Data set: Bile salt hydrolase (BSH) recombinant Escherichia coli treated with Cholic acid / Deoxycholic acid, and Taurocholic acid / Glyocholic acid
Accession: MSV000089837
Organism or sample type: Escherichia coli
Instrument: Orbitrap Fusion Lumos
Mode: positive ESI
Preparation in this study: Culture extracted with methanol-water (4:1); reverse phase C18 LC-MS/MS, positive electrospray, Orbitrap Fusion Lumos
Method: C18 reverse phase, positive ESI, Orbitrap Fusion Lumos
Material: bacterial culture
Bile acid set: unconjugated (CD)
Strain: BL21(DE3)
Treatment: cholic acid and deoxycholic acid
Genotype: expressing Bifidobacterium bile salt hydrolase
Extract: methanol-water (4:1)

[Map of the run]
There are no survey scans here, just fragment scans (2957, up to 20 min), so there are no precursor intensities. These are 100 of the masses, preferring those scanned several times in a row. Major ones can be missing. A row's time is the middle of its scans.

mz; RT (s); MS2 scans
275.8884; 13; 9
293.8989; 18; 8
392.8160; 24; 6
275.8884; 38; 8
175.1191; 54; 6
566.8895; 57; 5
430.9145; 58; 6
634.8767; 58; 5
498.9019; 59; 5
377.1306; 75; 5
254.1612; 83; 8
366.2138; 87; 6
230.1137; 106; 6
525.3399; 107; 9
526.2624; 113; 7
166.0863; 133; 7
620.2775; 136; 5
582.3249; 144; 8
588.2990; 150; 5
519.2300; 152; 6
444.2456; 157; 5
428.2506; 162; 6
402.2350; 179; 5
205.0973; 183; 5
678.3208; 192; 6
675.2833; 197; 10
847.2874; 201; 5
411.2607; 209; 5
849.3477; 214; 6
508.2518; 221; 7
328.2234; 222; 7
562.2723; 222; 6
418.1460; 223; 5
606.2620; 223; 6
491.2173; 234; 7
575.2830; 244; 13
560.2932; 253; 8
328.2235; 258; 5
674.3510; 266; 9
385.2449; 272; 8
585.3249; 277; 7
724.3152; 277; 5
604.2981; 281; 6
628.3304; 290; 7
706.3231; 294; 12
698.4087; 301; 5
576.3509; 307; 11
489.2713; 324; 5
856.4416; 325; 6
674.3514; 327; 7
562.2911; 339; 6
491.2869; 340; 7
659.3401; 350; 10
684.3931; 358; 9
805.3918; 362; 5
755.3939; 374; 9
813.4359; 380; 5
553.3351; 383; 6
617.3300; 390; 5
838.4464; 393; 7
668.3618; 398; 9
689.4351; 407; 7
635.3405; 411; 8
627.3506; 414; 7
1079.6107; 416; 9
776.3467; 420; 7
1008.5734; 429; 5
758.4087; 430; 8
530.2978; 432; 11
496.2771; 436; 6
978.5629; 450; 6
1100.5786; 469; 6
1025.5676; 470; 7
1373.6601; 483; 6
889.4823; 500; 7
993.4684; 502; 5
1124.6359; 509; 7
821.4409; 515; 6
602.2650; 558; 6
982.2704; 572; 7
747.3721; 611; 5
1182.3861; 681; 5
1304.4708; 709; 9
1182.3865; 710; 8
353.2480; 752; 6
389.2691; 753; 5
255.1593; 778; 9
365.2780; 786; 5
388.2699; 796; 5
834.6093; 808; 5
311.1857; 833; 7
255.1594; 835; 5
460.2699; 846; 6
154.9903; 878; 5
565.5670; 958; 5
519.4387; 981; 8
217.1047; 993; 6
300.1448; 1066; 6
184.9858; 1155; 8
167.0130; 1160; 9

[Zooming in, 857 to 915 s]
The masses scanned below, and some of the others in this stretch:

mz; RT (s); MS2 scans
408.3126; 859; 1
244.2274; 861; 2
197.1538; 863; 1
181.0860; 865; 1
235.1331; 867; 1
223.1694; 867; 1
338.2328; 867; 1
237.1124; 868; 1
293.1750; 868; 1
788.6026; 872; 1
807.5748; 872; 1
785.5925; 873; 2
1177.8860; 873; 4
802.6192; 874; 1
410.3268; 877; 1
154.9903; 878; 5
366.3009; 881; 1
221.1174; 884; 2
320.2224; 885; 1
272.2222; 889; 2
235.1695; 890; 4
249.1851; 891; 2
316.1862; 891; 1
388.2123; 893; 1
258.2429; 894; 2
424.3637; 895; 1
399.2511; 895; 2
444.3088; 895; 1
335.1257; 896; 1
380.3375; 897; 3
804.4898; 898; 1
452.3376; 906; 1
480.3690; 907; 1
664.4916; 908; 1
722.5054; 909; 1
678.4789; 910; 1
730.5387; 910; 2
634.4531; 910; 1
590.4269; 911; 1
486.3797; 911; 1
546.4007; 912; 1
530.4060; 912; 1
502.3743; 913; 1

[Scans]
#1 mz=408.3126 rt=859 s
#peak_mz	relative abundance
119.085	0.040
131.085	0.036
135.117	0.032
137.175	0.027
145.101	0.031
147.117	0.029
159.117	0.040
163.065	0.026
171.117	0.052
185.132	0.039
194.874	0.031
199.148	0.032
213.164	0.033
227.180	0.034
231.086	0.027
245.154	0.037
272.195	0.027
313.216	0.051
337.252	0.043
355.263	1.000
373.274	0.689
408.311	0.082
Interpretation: Assigned product ions: 373.274 C24H37O3+, 355.263 C24H35O2+, 171.117 C13H15+. Ion formula C24H42NO4+; adduct and structure open. Likely class: Steroids and steroid derivatives.
Chance of each structure for C24H38O4 [M+NH4]+: Apocholic acid, CC(CCC(=O)O)C1CCC2=C3CCC4CC(O)CCC4(C)C3CC(O)C21C (37%); 7alpha-hydroxy-3-oxo-5beta-cholan-24-oate, CC(CCC(=O)O)C1CCC2C3C(O)CC4CC(=O)CCC4(C)C3CCC12C (7%); not listed (56%)

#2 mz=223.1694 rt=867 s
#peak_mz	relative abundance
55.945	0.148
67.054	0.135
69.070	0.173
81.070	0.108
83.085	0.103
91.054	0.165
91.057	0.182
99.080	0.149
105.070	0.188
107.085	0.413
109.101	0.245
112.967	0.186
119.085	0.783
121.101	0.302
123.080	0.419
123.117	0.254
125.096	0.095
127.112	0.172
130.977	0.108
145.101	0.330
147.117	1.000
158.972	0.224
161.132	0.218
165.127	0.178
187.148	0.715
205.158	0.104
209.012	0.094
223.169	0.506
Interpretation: Peaks explained: 187.148 C14H19+, 147.117 C11H15+, 123.080 C8H11O+, 119.085 C9H11+. Ion C14H23O2+, likely [M+H]+ of C14H22O2; structure open.

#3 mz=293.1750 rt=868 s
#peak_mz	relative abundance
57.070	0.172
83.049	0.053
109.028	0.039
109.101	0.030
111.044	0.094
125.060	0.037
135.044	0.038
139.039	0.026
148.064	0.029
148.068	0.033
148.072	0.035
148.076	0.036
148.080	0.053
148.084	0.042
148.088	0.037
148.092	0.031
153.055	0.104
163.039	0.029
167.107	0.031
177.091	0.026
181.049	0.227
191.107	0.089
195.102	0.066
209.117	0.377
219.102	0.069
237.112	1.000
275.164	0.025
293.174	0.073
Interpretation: Peaks explained: 237.112 C13H17O4+, 209.117 C12H17O3+, 181.049 C9H9O4+, 57.070 C4H9+. Ion formula C17H25O4+; adduct and structure open.

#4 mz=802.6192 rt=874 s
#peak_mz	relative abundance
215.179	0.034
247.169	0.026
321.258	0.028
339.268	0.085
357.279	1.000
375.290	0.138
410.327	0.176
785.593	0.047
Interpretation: Ion formula C48H84NO8+; adduct and structure open. This ion alone may not settle the call.

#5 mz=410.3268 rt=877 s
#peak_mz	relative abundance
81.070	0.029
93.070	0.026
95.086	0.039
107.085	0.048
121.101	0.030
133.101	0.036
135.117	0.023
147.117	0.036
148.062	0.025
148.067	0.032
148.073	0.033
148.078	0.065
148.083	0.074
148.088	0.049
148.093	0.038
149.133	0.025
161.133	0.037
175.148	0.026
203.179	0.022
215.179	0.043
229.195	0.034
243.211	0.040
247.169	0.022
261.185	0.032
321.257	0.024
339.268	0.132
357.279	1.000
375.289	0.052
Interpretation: Assigned ions: 375.289 C24H39O3+, 357.279 C24H37O2+, 339.268 C24H35O+, 107.085 C8H11+. Ion formula C24H44NO4+; adduct and structure open. Likely class: Steroids and steroid derivatives.

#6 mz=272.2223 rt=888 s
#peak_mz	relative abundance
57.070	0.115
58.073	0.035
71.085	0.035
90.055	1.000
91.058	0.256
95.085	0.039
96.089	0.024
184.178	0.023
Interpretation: Peaks explained: 90.055 C3H8NO2+, 57.070 C4H9+. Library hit: CCCCCCCCCCCC(=O)NC(C)C(=O)O; C15H29NO3; [M+H]+. Chain, branch and double-bond positions are not determined.

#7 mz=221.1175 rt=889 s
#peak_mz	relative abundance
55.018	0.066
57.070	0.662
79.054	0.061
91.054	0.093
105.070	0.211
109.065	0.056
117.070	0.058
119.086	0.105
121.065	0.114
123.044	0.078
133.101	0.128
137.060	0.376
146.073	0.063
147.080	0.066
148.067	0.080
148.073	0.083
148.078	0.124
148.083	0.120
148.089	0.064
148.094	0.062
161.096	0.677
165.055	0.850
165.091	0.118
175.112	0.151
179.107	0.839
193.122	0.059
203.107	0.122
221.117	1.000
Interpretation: Assigned product ions: 179.107 C11H15O2+, 165.055 C9H9O3+, 161.096 C11H13O+. Ion formula C13H17O3+; adduct and structure open.

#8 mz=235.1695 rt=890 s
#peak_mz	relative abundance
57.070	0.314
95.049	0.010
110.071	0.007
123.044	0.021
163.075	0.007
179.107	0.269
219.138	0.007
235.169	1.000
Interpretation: Fragment formulas: 179.107 C11H15O2+, 123.044 C7H7O2+, 57.070 C4H9+. Ion formula C15H23O2+; adduct and structure open.

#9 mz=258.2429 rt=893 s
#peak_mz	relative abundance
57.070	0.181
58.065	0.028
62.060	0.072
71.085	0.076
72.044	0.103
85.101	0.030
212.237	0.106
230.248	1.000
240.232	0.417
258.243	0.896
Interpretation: Peaks explained: 240.232 C15H30NO+, 230.248 C14H32NO+, 57.070 C4H9+. Ion C15H32NO2+, likely [M+H]+ of C15H31NO2; structure open. Likely class: Carboxylic acids and derivatives.
Chance of each structure for C15H31NO2 [M+H]+: CCCCCCCCCCCCN(C=O)CCO (in silico) (20%); not listed (80%)

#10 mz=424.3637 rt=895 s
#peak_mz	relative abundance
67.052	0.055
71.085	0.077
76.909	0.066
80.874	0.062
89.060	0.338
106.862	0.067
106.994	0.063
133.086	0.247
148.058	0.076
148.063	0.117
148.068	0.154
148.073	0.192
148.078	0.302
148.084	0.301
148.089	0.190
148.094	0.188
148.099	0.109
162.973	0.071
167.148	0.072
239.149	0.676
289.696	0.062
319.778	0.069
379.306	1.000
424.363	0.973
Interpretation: [M+NH4]+ of C22H46O6; probably Laureth-5, CCCCCCCCCCCCOCCOCCOCCOCCOCCO or a near isomer.

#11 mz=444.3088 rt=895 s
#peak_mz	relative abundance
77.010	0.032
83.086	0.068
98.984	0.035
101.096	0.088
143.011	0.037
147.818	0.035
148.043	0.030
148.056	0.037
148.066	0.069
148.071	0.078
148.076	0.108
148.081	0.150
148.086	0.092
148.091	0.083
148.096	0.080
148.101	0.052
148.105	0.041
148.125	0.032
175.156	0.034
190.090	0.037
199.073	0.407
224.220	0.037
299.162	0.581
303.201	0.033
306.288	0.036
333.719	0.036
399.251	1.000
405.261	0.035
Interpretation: Mass differences fit C2H7N to 399.251. Small ions: 101.096 C6H13O+, 83.086 C6H11+.

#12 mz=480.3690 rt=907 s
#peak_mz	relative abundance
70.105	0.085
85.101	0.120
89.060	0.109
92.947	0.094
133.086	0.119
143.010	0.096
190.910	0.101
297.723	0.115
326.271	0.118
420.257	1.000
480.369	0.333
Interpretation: Small ions: 133.086 C6H13O3+, 89.060 C4H9O2+, 85.101 C6H13+.

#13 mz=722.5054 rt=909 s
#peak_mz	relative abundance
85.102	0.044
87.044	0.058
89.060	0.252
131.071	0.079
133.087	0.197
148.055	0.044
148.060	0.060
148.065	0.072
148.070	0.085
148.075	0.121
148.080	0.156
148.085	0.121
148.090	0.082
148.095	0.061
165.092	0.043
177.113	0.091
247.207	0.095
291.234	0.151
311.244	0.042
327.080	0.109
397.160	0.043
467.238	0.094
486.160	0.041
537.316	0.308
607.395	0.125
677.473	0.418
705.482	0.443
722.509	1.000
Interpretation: Small ions: 89.060 C4H9O2+, 87.044 C4H7O2+, 85.102 C6H13+. Possible markers: 89.060 (polyethylene glycol unit).

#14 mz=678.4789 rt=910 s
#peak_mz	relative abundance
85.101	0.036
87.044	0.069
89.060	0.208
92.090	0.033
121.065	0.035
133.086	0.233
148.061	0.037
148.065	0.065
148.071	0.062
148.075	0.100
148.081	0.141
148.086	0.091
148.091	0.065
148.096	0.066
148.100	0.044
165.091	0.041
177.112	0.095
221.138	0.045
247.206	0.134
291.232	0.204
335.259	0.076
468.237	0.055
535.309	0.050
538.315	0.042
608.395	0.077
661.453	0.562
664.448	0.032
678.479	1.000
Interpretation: Peaks explained: 661.453 C35H65O11+, 133.086 C6H13O3+, 89.060 C4H9O2+. Ion C35H68NO11+, likely [M+NH4]+ of C35H64O11; structure open. Likely class: Phenol ethers.
Chance of each structure for C35H64O11 [M+NH4]+: CCCCCCCCCc1ccc(OCCOCCOCCOCCOCCOCCOCCOCCOCCOCCO)cc1 (44%); CCCCCCCCCc1ccccc1OCCOCCOCCOCCOCCOCCOCCOCCOCCOCCO (14%); CCCCCCC(C)(C)c1ccc(OCCOCCOCCOCCOCCOCCOCCOCCOCCOCCO)cc1 (4%); CCC(C)CCC(CC)c1ccc(OCCOCCOCCOCCOCCOCCOCCOCCOCCOCCO)cc1 (3%); not listed (35%)

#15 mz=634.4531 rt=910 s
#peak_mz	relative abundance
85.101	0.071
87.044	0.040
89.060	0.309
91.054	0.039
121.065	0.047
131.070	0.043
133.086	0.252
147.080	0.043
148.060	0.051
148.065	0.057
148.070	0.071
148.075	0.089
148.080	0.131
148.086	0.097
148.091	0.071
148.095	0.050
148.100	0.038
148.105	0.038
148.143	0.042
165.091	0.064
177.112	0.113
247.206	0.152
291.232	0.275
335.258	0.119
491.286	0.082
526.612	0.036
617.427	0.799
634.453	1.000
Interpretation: Peaks explained: 617.427 C33H61O10+, 291.232 C19H31O2+, 89.060 C4H9O2+. [M+NH4]+ of C33H60O10; best candidate, uncertain: Nonoxynol-9, CCCCCCCCCc1ccc(OCCOCCOCCOCCOCCOCCOCCOCCOCCO)cc1. Likely class: Phenol ethers.
Chance of each structure for C33H60O10 [M+NH4]+: Nonoxynol-9, CCCCCCCCCc1ccc(OCCOCCOCCOCCOCCOCCOCCOCCOCCO)cc1 (64%); CCCCCCC(C)(C)c1ccc(OCCOCCOCCOCCOCCOCCOCCOCCOCCO)cc1 (7%); CCC(C)CCC(CC)c1ccc(OCCOCCOCCOCCOCCOCCOCCOCCOCCO)cc1 (6%); CCC(C)CC(C)(CC)c1ccc(OCCOCCOCCOCCOCCOCCOCCOCCOCCO)cc1 (4%); not listed (19%)

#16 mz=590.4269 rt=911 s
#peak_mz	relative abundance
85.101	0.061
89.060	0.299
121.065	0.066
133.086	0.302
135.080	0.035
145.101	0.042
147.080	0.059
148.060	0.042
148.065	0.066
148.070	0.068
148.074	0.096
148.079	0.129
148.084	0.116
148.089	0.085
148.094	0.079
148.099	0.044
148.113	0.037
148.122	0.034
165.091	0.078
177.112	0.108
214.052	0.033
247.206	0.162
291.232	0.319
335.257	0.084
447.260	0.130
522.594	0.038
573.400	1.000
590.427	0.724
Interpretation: Assigned product ions: 573.400 C31H57O9+, 291.232 C19H31O2+, 247.206 C17H27O+. [M+NH4]+ of C31H56O9; best candidate, uncertain: CCCCCCCCCc1ccc(OCCOCCOCCOCCOCCOCCOCCOCCO)cc1. Likely class: Phenol ethers.
Chance of each structure for C31H56O9 [M+NH4]+: CCCCCCCCCc1ccc(OCCOCCOCCOCCOCCOCCOCCOCCO)cc1 (52%); CCCCC(CCCC)c1ccc(OCCOCCOCCOCCOCCOCCOCCOCCO)cc1 (3%); not listed (45%)

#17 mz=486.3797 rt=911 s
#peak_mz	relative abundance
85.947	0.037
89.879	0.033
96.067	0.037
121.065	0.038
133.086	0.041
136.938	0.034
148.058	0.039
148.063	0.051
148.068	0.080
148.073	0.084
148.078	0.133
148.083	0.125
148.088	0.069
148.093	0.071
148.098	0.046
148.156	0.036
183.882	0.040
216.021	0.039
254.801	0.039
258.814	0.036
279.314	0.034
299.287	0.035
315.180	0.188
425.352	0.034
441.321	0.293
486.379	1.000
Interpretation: Ion formula C27H52NO6+; adduct and structure open. A better scan would help confirm this.

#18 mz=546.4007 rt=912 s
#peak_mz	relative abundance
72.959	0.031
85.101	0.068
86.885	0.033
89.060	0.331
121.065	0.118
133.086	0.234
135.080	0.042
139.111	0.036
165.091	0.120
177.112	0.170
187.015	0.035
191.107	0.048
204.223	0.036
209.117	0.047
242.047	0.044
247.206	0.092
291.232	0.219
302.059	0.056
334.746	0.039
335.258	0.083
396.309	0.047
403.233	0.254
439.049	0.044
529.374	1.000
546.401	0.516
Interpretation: Fragments: 529.374 C29H53O8+, 403.233 C20H35O8+. Ion C29H56NO8+, likely [M+NH4]+ of C29H52O8; structure open. Likely class: Benzene and substituted derivatives.
Chance of each structure for C29H52O8 [M+NH4]+: CCCCCCC(C)(C)c1ccc(OCCOCCOCCOCCOCCOCCOCCO)cc1 (31%); CCCCCCCCCc1ccc(OCCOCCOCCOCCOCCOCCOCCO)cc1 (15%); CCC(C)CCC(CC)c1ccc(OCCOCCOCCOCCOCCOCCOCCO)cc1 (5%); CC(C)CCCCCCc1ccc(OCCOCCOCCOCCOCCOCCOCCO)cc1 (4%); not listed (45%)

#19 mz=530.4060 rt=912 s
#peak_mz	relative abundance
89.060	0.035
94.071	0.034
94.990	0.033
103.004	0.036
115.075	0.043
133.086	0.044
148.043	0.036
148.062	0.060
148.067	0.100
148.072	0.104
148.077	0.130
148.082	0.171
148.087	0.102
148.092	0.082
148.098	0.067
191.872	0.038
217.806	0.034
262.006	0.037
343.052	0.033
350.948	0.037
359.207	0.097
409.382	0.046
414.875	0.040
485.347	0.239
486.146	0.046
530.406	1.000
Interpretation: Mass differences fit C2H7N to 485.347. Small ions: 133.086 C6H13O3+, 115.075 C6H11O2+, 89.060 C4H9O2+. Possible markers: 133.086 (polyethylene glycol unit).

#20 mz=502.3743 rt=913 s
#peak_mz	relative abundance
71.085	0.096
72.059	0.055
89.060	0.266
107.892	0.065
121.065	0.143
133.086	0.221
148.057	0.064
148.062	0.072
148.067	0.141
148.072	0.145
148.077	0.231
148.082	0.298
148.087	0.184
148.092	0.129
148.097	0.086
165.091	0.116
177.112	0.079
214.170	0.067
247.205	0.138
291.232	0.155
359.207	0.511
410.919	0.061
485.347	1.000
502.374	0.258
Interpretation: Fragments: 485.347 C27H49O7+, 359.207 C18H31O7+. Ion C27H52NO7+, likely [M+NH4]+ of C27H48O7; structure open.
Chance of each structure for C27H48O7 [M+NH4]+: CCCCCCCCCc1ccc(OCCOCCOCCOCCOCCOCCO)cc1 (13%); CCCCCCC(C)(C)c1ccc(OCCOCCOCCOCCOCCOCCO)cc1 (10%); CCCCCCCCCc1ccccc1OCCOCCOCCOCCOCCOCCO (8%); not listed (69%)

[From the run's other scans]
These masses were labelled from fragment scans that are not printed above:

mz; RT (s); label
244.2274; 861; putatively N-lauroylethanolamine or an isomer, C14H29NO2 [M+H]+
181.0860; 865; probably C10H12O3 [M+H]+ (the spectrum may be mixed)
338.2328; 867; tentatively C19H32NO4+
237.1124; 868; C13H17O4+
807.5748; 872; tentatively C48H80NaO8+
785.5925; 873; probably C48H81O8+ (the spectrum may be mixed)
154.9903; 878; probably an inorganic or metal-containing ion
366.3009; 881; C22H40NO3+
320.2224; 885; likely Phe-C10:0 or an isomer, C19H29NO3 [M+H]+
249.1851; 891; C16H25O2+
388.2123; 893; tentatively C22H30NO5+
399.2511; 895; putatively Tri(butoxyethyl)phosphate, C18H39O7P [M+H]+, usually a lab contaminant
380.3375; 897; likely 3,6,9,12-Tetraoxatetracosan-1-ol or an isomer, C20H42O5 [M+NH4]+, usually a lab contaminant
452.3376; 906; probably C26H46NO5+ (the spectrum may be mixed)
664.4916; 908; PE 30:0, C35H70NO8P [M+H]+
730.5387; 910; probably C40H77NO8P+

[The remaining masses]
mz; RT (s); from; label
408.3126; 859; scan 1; C24H42NO4+
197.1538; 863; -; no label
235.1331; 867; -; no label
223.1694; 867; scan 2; probably C14H22O2 [M+H]+
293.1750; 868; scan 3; C17H25O4+
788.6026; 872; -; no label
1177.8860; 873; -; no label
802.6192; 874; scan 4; probably C48H84NO8+
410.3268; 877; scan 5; C24H44NO4+
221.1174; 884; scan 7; C13H17O3+
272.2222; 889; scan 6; putatively CCCCCCCCCCCC(=O)NC(C)C(=O)O or an isomer, C15H29NO3 [M+H]+
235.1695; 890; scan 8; C15H23O2+
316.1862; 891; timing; probably [M+2Na-H]+ of the molecule that gives 272.2222 (putatively CCCCCCCCCCCC(=O)NC(C)C(=O)O or an isomer)
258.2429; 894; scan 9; probably C15H31NO2 [M+H]+
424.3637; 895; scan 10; likely Laureth-5 or an isomer, C22H46O6 [M+NH4]+, usually a lab contaminant
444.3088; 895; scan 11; no label
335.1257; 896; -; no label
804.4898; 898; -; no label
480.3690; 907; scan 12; no label
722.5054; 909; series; likely a PEG-type polymer or detergent, in a series with steps of C2H4O
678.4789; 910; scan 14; probably C35H64O11 [M+NH4]+, in a PEG-type series, so probably a contaminant
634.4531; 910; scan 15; tentatively Nonoxynol-9, C33H60O10 [M+NH4]+, usually a lab contaminant
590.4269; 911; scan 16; tentatively CCCCCCCCCc1ccc(OCCOCCOCCOCCOCCOCCOCCOCCO)cc1, C31H56O9 [M+NH4]+, usually a lab contaminant
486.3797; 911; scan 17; probably C27H52NO6+
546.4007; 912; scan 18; probably C29H52O8 [M+NH4]+, in a PEG-type series, so probably a contaminant
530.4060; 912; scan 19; no label
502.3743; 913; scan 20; probably C27H48O7 [M+NH4]+, in a PEG-type series, so probably a contaminant

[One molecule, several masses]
- At 889 s, 2 masses probably come from one molecule, putatively CCCCCCCCCCCC(=O)NC(C)C(=O)O or an isomer (C15H29NO3): 272.2222 [M+H]+ and 316.1862 [M+2Na-H]+.